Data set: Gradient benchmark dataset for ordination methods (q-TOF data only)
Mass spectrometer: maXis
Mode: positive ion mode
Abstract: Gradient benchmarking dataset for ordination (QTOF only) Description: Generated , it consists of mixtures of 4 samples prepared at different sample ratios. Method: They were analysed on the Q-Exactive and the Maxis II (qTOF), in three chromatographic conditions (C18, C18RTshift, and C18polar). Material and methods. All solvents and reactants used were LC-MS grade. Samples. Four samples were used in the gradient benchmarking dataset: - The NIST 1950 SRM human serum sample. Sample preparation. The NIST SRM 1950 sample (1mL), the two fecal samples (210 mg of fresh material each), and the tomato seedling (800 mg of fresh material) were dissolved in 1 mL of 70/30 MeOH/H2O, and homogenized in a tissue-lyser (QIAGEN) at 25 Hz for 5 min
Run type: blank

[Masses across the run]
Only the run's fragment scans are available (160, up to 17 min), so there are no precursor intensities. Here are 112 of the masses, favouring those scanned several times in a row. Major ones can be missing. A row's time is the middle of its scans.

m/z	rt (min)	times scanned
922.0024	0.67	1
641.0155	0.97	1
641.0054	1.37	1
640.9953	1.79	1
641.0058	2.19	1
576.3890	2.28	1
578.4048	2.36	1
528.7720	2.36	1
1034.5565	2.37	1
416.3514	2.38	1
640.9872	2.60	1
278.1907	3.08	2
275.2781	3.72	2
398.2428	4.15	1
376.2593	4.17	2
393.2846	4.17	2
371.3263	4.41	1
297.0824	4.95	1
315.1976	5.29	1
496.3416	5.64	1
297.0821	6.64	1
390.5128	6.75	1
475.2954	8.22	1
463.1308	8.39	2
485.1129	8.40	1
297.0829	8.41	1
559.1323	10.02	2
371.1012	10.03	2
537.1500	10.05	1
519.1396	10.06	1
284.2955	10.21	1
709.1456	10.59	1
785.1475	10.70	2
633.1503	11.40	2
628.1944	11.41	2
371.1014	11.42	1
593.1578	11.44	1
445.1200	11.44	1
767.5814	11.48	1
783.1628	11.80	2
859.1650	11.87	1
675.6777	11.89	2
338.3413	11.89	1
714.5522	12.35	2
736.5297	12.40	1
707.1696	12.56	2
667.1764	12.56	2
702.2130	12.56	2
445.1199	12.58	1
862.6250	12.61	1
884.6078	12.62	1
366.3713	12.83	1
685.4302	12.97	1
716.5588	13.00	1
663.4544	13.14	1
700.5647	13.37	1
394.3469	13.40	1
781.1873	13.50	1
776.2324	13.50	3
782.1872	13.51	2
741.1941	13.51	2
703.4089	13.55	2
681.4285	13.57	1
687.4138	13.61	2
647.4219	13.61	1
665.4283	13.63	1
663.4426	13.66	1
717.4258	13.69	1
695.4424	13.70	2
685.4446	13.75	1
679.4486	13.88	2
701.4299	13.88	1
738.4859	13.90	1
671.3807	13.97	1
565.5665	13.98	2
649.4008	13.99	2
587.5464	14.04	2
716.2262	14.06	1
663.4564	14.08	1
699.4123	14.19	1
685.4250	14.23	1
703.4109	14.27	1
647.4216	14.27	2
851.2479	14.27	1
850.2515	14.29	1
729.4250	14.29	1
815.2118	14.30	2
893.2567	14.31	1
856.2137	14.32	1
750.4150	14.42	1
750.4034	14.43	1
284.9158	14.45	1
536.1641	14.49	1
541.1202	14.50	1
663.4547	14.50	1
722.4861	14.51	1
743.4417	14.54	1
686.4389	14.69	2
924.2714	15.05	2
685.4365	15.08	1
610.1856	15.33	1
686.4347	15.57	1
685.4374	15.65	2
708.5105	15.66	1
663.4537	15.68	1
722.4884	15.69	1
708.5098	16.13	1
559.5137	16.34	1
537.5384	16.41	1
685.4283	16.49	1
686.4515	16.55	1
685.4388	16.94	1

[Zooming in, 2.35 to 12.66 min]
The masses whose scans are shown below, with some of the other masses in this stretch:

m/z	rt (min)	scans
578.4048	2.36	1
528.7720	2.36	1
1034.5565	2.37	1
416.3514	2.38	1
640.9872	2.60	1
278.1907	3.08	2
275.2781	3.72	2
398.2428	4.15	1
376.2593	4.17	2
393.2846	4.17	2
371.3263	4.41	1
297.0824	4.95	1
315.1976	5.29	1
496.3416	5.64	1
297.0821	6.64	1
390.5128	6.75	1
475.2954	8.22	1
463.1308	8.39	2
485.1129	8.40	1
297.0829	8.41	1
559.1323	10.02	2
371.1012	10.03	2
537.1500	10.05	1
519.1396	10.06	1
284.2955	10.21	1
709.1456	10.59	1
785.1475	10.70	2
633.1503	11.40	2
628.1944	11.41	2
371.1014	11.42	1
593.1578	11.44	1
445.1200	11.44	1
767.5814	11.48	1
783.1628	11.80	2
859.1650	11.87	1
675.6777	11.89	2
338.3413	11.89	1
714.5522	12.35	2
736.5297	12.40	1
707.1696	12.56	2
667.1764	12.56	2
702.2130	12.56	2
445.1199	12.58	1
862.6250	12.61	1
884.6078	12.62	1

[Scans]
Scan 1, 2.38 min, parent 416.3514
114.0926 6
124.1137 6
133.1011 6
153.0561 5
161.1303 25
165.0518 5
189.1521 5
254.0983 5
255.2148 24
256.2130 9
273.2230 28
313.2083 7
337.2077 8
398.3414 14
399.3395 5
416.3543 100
Ion formula C27H46NO2+; adduct and structure open. May be an in-source fragment.

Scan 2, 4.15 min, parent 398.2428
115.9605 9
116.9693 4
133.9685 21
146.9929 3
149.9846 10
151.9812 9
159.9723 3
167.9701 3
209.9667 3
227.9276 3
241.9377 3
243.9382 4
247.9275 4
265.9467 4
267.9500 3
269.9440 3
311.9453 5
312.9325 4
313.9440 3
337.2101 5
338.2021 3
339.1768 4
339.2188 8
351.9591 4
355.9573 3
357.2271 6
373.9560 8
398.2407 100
Ion formula C21H33N3NaO3+; adduct and structure open. Another ion of the same compound would help confirm this.

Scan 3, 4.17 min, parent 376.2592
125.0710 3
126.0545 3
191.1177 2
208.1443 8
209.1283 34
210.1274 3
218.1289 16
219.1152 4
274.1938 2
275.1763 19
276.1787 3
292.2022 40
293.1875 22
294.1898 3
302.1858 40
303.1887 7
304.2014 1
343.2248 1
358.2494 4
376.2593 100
Tentatively CC(C)(C)C(=O)Nc1cc(NC(=O)C(C)(C)C)cc(NC(=O)C(C)(C)C)c1 or a related isomer (C21H33N3O3, [M+H]+). Class: Benzene and substituted derivatives.
Peak assignments: 376.2593: C21H34N3O3+ (precursor); 358.2494: C21H32N3O2+ (H2O lost); 302.1858: C17H24N3O2+ (C4H10O lost); 292.2022: C16H26N3O2+ (C5H8O lost); 275.1763: C16H23N2O2+ (C5H11NO lost); 274.1938: C16H24N3O+ (C5H10O2 lost); 219.1152: C12H15N2O2+ (C9H19NO lost); 218.1289: C12H16N3O+ (C9H18O2 lost); 209.1283: C11H17N2O2+ (C10H17NO lost); 208.1443: C11H18N3O+ (C10H16O2 lost); 126.0545: C6H8NO2+; 125.0710: C6H9N2O+
Ranked candidates for C21H33N3O3 [M+H]+: CC(C)(C)C(=O)Nc1cc(NC(=O)C(C)(C)C)cc(NC(=O)C(C)(C)C)c1: 0.41; none of these: 0.59

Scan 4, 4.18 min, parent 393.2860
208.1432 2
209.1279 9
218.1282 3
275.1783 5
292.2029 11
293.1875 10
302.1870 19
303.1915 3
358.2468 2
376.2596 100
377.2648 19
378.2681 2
Elutes with scan 3, and together they fit one molecule, C21H33N3O3, as [M+H]+ there and [M+NH4]+ here. Tentatively CC(C)(C)C(=O)Nc1cc(NC(=O)C(C)(C)C)cc(NC(=O)C(C)(C)C)c1 or a related isomer (C21H33N3O3, [M+NH4]+). Class: Benzene and substituted derivatives.
Peak assignments: 376.2596: C21H34N3O3+ (NH3 lost); 293.1875: C16H25N2O3+ (C5H12N2 lost); 292.2029: C16H26N3O2+ (C5H11NO lost); 275.1783: C16H23N2O2+ (C5H14N2O lost); 209.1279: C11H17N2O2+ (C10H20N2O lost)
Ranked candidates for C21H33N3O3 [M+NH4]+: CC(C)(C)C(=O)Nc1cc(NC(=O)C(C)(C)C)cc(NC(=O)C(C)(C)C)c1: 0.39; N-[3,5-bis(2-methylbutanoylamino)phenyl]-2-methylbutanamide, CCC(C)C(=O)Nc1cc(NC(=O)C(C)CC)cc(NC(=O)C(C)CC)c1: 0.05; none of these: 0.56

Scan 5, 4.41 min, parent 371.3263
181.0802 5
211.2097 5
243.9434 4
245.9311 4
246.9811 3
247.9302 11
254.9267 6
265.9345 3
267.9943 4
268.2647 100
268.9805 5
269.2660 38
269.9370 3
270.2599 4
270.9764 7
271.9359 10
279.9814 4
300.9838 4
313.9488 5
Best ion formula, uncertain: C21H43N2O3+. This scan alone may not settle the call.
Peak assignments: 268.2647: C17H34NO+ (C4H9NO2 lost)

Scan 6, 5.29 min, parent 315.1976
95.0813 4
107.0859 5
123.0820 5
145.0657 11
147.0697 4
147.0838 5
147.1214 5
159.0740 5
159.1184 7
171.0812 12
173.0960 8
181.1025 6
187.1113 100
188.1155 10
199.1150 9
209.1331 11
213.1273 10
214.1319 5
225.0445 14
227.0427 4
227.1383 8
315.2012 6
Likely CC(C)c1ccc2c(c1)C(=O)CC1C(C)(C(=O)O)CCCC21C or a close isomer (C20H26O3, [M+H]+). Class: Prenol lipids.
Peak assignments: 213.1273: C15H17O+ (C5H10O2 lost); 209.1331: C16H17+ (C4H10O3 lost); 187.1113: C13H15O+ (C7H12O2 lost); 181.1025: C14H13+ (C6H14O3 lost); 173.0960: C12H13O+ (C8H14O2 lost); 171.0812: C12H11O+ (C8H16O2 lost); 159.1184: C12H15+ (C8H12O3 lost); 145.0657: C10H9O+ (C10H18O2 lost); 123.0820: C8H11O+ (C12H16O2 lost); 107.0859: C8H11+
Ranked candidates for C20H26O3 [M+H]+: CC(C)c1ccc2c(c1)C(=O)CC1C(C)(C(=O)O)CCCC21C: 0.33; CC(C)c1ccc2c(c1)C(=O)CC1C(C)(C)CCCC21C(=O)O: 0.06; CC(C)c1ccc2c(c1)C(=O)CC1C(C)(OC=O)CCCC21C: 0.05; CC(C)c1ccc2c(c1)CC(=O)C1C(C)(C(=O)O)CCCC21C: 0.04; CC(C)c1ccc2c(c1)C(=O)CC1(C)C(C(=O)O)CCCC21C: 0.04; none of these: 0.48

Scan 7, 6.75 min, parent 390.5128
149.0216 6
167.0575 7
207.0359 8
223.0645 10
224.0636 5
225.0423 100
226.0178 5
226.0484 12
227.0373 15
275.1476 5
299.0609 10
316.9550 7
Likely siloxane background ion.

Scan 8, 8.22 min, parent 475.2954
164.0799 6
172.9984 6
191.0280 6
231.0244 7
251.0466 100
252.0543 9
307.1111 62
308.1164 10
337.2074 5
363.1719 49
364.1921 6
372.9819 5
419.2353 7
Tentatively bis(2,4-ditert-butylphenyl) hydrogen phosphate, CC(C)(C)c1ccc(OP(=O)(O)Oc2ccc(C(C)(C)C)cc2C(C)(C)C)c(C(C)(C)C)c1 (C28H43O4P, [M+H]+).
Peak assignments: 419.2353: C24H36O4P+ (C4H8 lost); 363.1719: C20H28O4P+ (C8H16 lost); 307.1111: C16H20O4P+ (C12H24 lost); 172.9984: C6H6O4P+
Ranked candidates for C28H43O4P [M+H]+: bis(2,4-ditert-butylphenyl) hydrogen phosphate, CC(C)(C)c1ccc(OP(=O)(O)Oc2ccc(C(C)(C)C)cc2C(C)(C)C)c(C(C)(C)C)c1: 0.70; none of these: 0.30

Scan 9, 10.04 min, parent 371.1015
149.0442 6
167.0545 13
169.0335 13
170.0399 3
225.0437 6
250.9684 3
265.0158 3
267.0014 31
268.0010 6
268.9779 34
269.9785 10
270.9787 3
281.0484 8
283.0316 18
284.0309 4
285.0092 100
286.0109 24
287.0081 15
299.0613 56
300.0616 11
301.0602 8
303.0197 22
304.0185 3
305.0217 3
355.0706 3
Likely siloxane background ion.

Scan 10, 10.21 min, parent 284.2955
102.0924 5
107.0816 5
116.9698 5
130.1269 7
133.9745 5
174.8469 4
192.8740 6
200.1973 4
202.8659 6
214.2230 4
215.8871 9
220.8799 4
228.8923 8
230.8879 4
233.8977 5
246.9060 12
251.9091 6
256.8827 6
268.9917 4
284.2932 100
Best ion formula, uncertain: C18H38NO+. This scan alone may not settle the call.

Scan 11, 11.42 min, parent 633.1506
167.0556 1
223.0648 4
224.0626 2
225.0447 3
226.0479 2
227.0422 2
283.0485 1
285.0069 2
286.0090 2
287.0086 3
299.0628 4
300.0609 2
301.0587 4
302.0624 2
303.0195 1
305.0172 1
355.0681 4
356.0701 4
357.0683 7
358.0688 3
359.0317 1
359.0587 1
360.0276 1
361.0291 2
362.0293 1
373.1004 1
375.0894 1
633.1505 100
Likely siloxane background ion.

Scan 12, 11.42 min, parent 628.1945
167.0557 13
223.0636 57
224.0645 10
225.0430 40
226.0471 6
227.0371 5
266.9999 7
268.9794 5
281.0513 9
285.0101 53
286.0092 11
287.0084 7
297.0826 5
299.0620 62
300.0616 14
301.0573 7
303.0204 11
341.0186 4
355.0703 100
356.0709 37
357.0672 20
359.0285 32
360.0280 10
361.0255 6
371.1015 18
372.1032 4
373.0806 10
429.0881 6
Likely siloxane background ion.

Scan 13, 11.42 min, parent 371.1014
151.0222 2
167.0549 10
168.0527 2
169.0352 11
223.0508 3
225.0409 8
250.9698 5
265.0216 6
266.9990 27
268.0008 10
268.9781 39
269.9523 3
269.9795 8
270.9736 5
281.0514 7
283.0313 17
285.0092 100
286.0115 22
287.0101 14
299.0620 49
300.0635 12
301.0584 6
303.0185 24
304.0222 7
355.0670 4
Likely siloxane background ion.

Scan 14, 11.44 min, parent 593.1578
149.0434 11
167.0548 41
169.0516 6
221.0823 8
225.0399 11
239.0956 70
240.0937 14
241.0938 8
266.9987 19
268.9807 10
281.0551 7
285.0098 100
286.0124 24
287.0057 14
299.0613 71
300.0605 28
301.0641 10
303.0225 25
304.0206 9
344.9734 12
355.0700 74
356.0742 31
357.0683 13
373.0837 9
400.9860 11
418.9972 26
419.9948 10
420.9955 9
Likely siloxane background ion.

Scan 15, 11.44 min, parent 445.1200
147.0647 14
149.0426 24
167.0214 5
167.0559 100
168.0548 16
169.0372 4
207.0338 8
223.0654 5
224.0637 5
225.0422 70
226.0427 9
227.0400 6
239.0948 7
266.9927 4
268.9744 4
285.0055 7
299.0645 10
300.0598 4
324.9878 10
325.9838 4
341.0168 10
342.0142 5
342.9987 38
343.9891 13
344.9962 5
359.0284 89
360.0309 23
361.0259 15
Likely siloxane background ion.

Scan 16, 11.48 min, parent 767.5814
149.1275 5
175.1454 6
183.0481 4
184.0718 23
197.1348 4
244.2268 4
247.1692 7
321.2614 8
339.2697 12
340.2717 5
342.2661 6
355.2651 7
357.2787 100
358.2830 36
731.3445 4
Likely formula C48H78O7 ([M+H]+, ion C48H79O7+). Class: Steroids and steroid derivatives.
Peak assignments: 357.2787: C24H37O2+; 355.2651: C24H35O2+; 339.2697: C24H35O+; 321.2614: C17H37O5+; 247.1692: C16H23O2+; 183.0481: C5H11O7+
Ranked candidates for C48H78O7 [M+H]+: CC(CCC(=O)OC1CCC2(C)C(C1)CC(O)C1C2CCC2(C)C(C(C)CCC(=O)O)CCC12)C1CCC2C3C(O)CC4CC(O)CCC4(C)C3CCC12C: 0.12; CC(CCC(=O)OC1CCC2(C)C(CCC3C2CC(O)C2(C)C(C(C)CCC(=O)O)CCC32)C1)C1CCC2C3CCC4CC(O)CCC4(C)C3CC(O)C12C: 0.08; CC(CCC(=O)O)C1CCC2C3C(O)CC4CC(OC(=O)CCC(C)C5CCC6C7CCC8CC(O)CCC8(C)C7CC(O)C56C)CCC4(C)C3CCC12C: 0.03; CC(CCC(=O)OC1CCC2(C)C(C1)CC(O)C1C2CCC2(C)C(C(C)CCC(=O)O)CCC12)C1CCC2C3CC(O)C4CC(O)CCC4(C)C3CCC12C: 0.03; CC(CCC(=O)OC1CC2CC(O)CCC2(C)C2CCC3(C)C(C(C)CCC(=O)O)CCC3C12)C1CCC2C3C(O)CC4CC(O)CCC4(C)C3CCC12C: 0.03; none of these: 0.71

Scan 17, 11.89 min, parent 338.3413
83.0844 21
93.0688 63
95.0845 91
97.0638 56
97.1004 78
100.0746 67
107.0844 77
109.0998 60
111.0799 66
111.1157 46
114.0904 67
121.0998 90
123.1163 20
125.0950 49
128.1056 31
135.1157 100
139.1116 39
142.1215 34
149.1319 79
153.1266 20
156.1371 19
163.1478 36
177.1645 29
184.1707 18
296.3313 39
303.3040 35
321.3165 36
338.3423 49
Best ion formula, uncertain: C22H44NO+. This scan alone may not settle the call.
Peak assignments: 338.3423: C22H44NO+ (precursor); 321.3165: C22H41O+ (NH3 lost); 303.3040: C22H39+ (H2O + NH3 lost); 296.3313: C20H42N+ (C2H2O lost); 184.1707: C11H22NO+ (C11H22 lost); 177.1645: C13H21+; 163.1478: C12H19+; 156.1371: C9H18NO+ (C13H26 lost); 153.1266: C10H17O+ (C12H27N lost); 149.1319: C11H17+; 142.1215: C8H16NO+ (C14H28 lost); 139.1116: C9H15O+ (C13H29N lost); 135.1157: C10H15+; 128.1056: C7H14NO+; 125.0950: C8H13O+; 123.1163: C9H15+; 121.0998: C9H13+; 114.0904: C6H12NO+; 111.1157: C8H15+; 111.0799: C7H11O+; 109.0998: C8H13+; 107.0844: C8H11+; 100.0746: C5H10NO+; 97.1004: C7H13+; 97.0638: C6H9O+; 95.0845: C7H11+; 93.0688: C7H9+; 83.0844: C6H11+

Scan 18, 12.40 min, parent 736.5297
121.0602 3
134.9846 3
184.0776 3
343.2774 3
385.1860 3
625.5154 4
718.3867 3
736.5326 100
A weak lead: PC O-34:6, C42H74NO7P, [M+H]+. This scan alone may not settle the call.
Peak assignments: 736.5326: C42H75NO7P+ (precursor); 184.0776: C12H10NO+; 134.9846: C3H4O4P+

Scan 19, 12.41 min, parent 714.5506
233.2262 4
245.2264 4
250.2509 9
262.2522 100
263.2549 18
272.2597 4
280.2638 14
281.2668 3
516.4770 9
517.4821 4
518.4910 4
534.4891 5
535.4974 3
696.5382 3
Likely formula C40H75NO9 ([M+H]+, ion C40H76NO9+). Class: Sphingolipids.
Peak assignments: 534.4891: C34H64NO3+ (C6H12O6 lost); 518.4910: C34H64NO2+ (C6H12O7 lost); 516.4770: C34H62NO2+ (C6H14O7 lost); 280.2638: C18H34NO+; 272.2597: C16H34NO2+; 262.2522: C18H32N+; 250.2509: C17H32N+

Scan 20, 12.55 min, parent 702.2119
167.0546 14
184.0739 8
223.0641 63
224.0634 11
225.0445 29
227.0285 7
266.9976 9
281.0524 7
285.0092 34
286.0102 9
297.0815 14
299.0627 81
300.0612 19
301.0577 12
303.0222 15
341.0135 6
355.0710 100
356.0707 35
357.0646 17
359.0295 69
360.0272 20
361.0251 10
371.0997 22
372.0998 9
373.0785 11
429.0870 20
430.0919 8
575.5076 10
Likely siloxane background ion.

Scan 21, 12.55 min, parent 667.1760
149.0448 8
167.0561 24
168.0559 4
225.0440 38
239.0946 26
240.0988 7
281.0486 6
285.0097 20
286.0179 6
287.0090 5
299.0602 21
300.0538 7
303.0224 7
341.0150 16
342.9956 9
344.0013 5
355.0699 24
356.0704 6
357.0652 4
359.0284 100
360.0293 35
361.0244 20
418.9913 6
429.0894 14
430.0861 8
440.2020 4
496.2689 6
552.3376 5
Likely siloxane background ion.

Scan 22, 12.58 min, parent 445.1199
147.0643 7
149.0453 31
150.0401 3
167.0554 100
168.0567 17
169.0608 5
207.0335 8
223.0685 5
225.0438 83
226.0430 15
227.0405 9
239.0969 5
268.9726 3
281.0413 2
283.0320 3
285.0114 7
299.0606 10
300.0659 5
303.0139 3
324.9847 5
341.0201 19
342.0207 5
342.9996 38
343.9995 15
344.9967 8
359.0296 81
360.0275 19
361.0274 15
Likely siloxane background ion.

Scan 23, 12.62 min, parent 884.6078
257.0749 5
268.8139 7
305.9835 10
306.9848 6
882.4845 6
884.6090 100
Ion formula C46H87NNaO13+; adduct and structure open. Another ion of the same compound would help confirm this.

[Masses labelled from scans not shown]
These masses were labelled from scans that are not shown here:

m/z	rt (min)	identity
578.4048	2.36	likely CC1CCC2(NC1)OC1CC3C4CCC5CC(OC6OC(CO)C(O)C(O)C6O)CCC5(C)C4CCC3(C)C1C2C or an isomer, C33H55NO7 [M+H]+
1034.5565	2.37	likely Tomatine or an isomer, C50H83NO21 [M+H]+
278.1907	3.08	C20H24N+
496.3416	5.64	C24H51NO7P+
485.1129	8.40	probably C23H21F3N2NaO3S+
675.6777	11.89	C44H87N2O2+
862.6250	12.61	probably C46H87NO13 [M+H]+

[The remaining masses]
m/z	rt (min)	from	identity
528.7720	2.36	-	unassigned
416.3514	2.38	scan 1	probably C27H46NO2+
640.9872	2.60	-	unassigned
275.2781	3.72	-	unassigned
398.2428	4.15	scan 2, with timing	probably [M+Na]+ of the molecule that gives 376.2593 (C21H33N3O3), usually a lab contaminant
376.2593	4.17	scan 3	tentatively CC(C)(C)C(=O)Nc1cc(NC(=O)C(C)(C)C)cc(NC(=O)C(C)(C)C)c1 or an isomer, C21H33N3O3 [M+H]+, usually a lab contaminant
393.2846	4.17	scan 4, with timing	probably [M+NH4]+ of the molecule that gives 376.2593 (C21H33N3O3), usually a lab contaminant
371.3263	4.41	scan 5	tentatively C21H43N2O3+
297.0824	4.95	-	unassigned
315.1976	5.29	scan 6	likely CC(C)c1ccc2c(c1)C(=O)CC1C(C)(C(=O)O)CCCC21C or an isomer, C20H26O3 [M+H]+
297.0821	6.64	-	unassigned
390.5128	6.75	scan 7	probably a siloxane background ion
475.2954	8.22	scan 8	tentatively bis(2,4-ditert-butylphenyl) hydrogen phosphate, C28H43O4P [M+H]+, usually a lab contaminant
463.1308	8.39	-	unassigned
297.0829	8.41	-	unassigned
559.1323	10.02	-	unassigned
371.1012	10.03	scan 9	probably a siloxane background ion
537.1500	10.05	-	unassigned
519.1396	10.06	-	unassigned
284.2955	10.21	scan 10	tentatively C18H38NO+
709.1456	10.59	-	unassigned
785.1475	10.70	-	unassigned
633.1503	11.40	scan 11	probably a siloxane background ion
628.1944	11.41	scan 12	probably a siloxane background ion
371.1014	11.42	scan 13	probably a siloxane background ion
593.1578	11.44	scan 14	probably a siloxane background ion
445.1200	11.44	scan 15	probably a siloxane background ion
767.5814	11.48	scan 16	probably C48H78O7 [M+H]+
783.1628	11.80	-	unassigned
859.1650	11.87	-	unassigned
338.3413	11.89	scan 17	tentatively C22H44NO+
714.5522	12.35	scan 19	probably C40H75NO9 [M+H]+
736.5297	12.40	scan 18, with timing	tentatively PC O-34:6, C42H74NO7P [M+H]+, though it may just be [M+Na]+ of the molecule that gives 714.5522 (C40H75NO9)
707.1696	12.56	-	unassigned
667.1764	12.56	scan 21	probably a siloxane background ion
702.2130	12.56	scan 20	probably a siloxane background ion
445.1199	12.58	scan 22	probably a siloxane background ion
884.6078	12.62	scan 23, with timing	probably [M+Na]+ of the molecule that gives 862.6250 (C46H87NO13)

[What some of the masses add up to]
- At 4.17 min, 3 masses probably come from one molecule, tentatively CC(C)(C)C(=O)Nc1cc(NC(=O)C(C)(C)C)cc(NC(=O)C(C)(C)C)c1 or an isomer (C21H33N3O3), usually a lab contaminant: 376.2593 [M+H]+, 398.2428 [M+Na]+ and 393.2846 [M+NH4]+.
- At 12.61 min, 2 masses probably come from one molecule, C46H87NO13: 862.6250 [M+H]+ and 884.6078 [M+Na]+.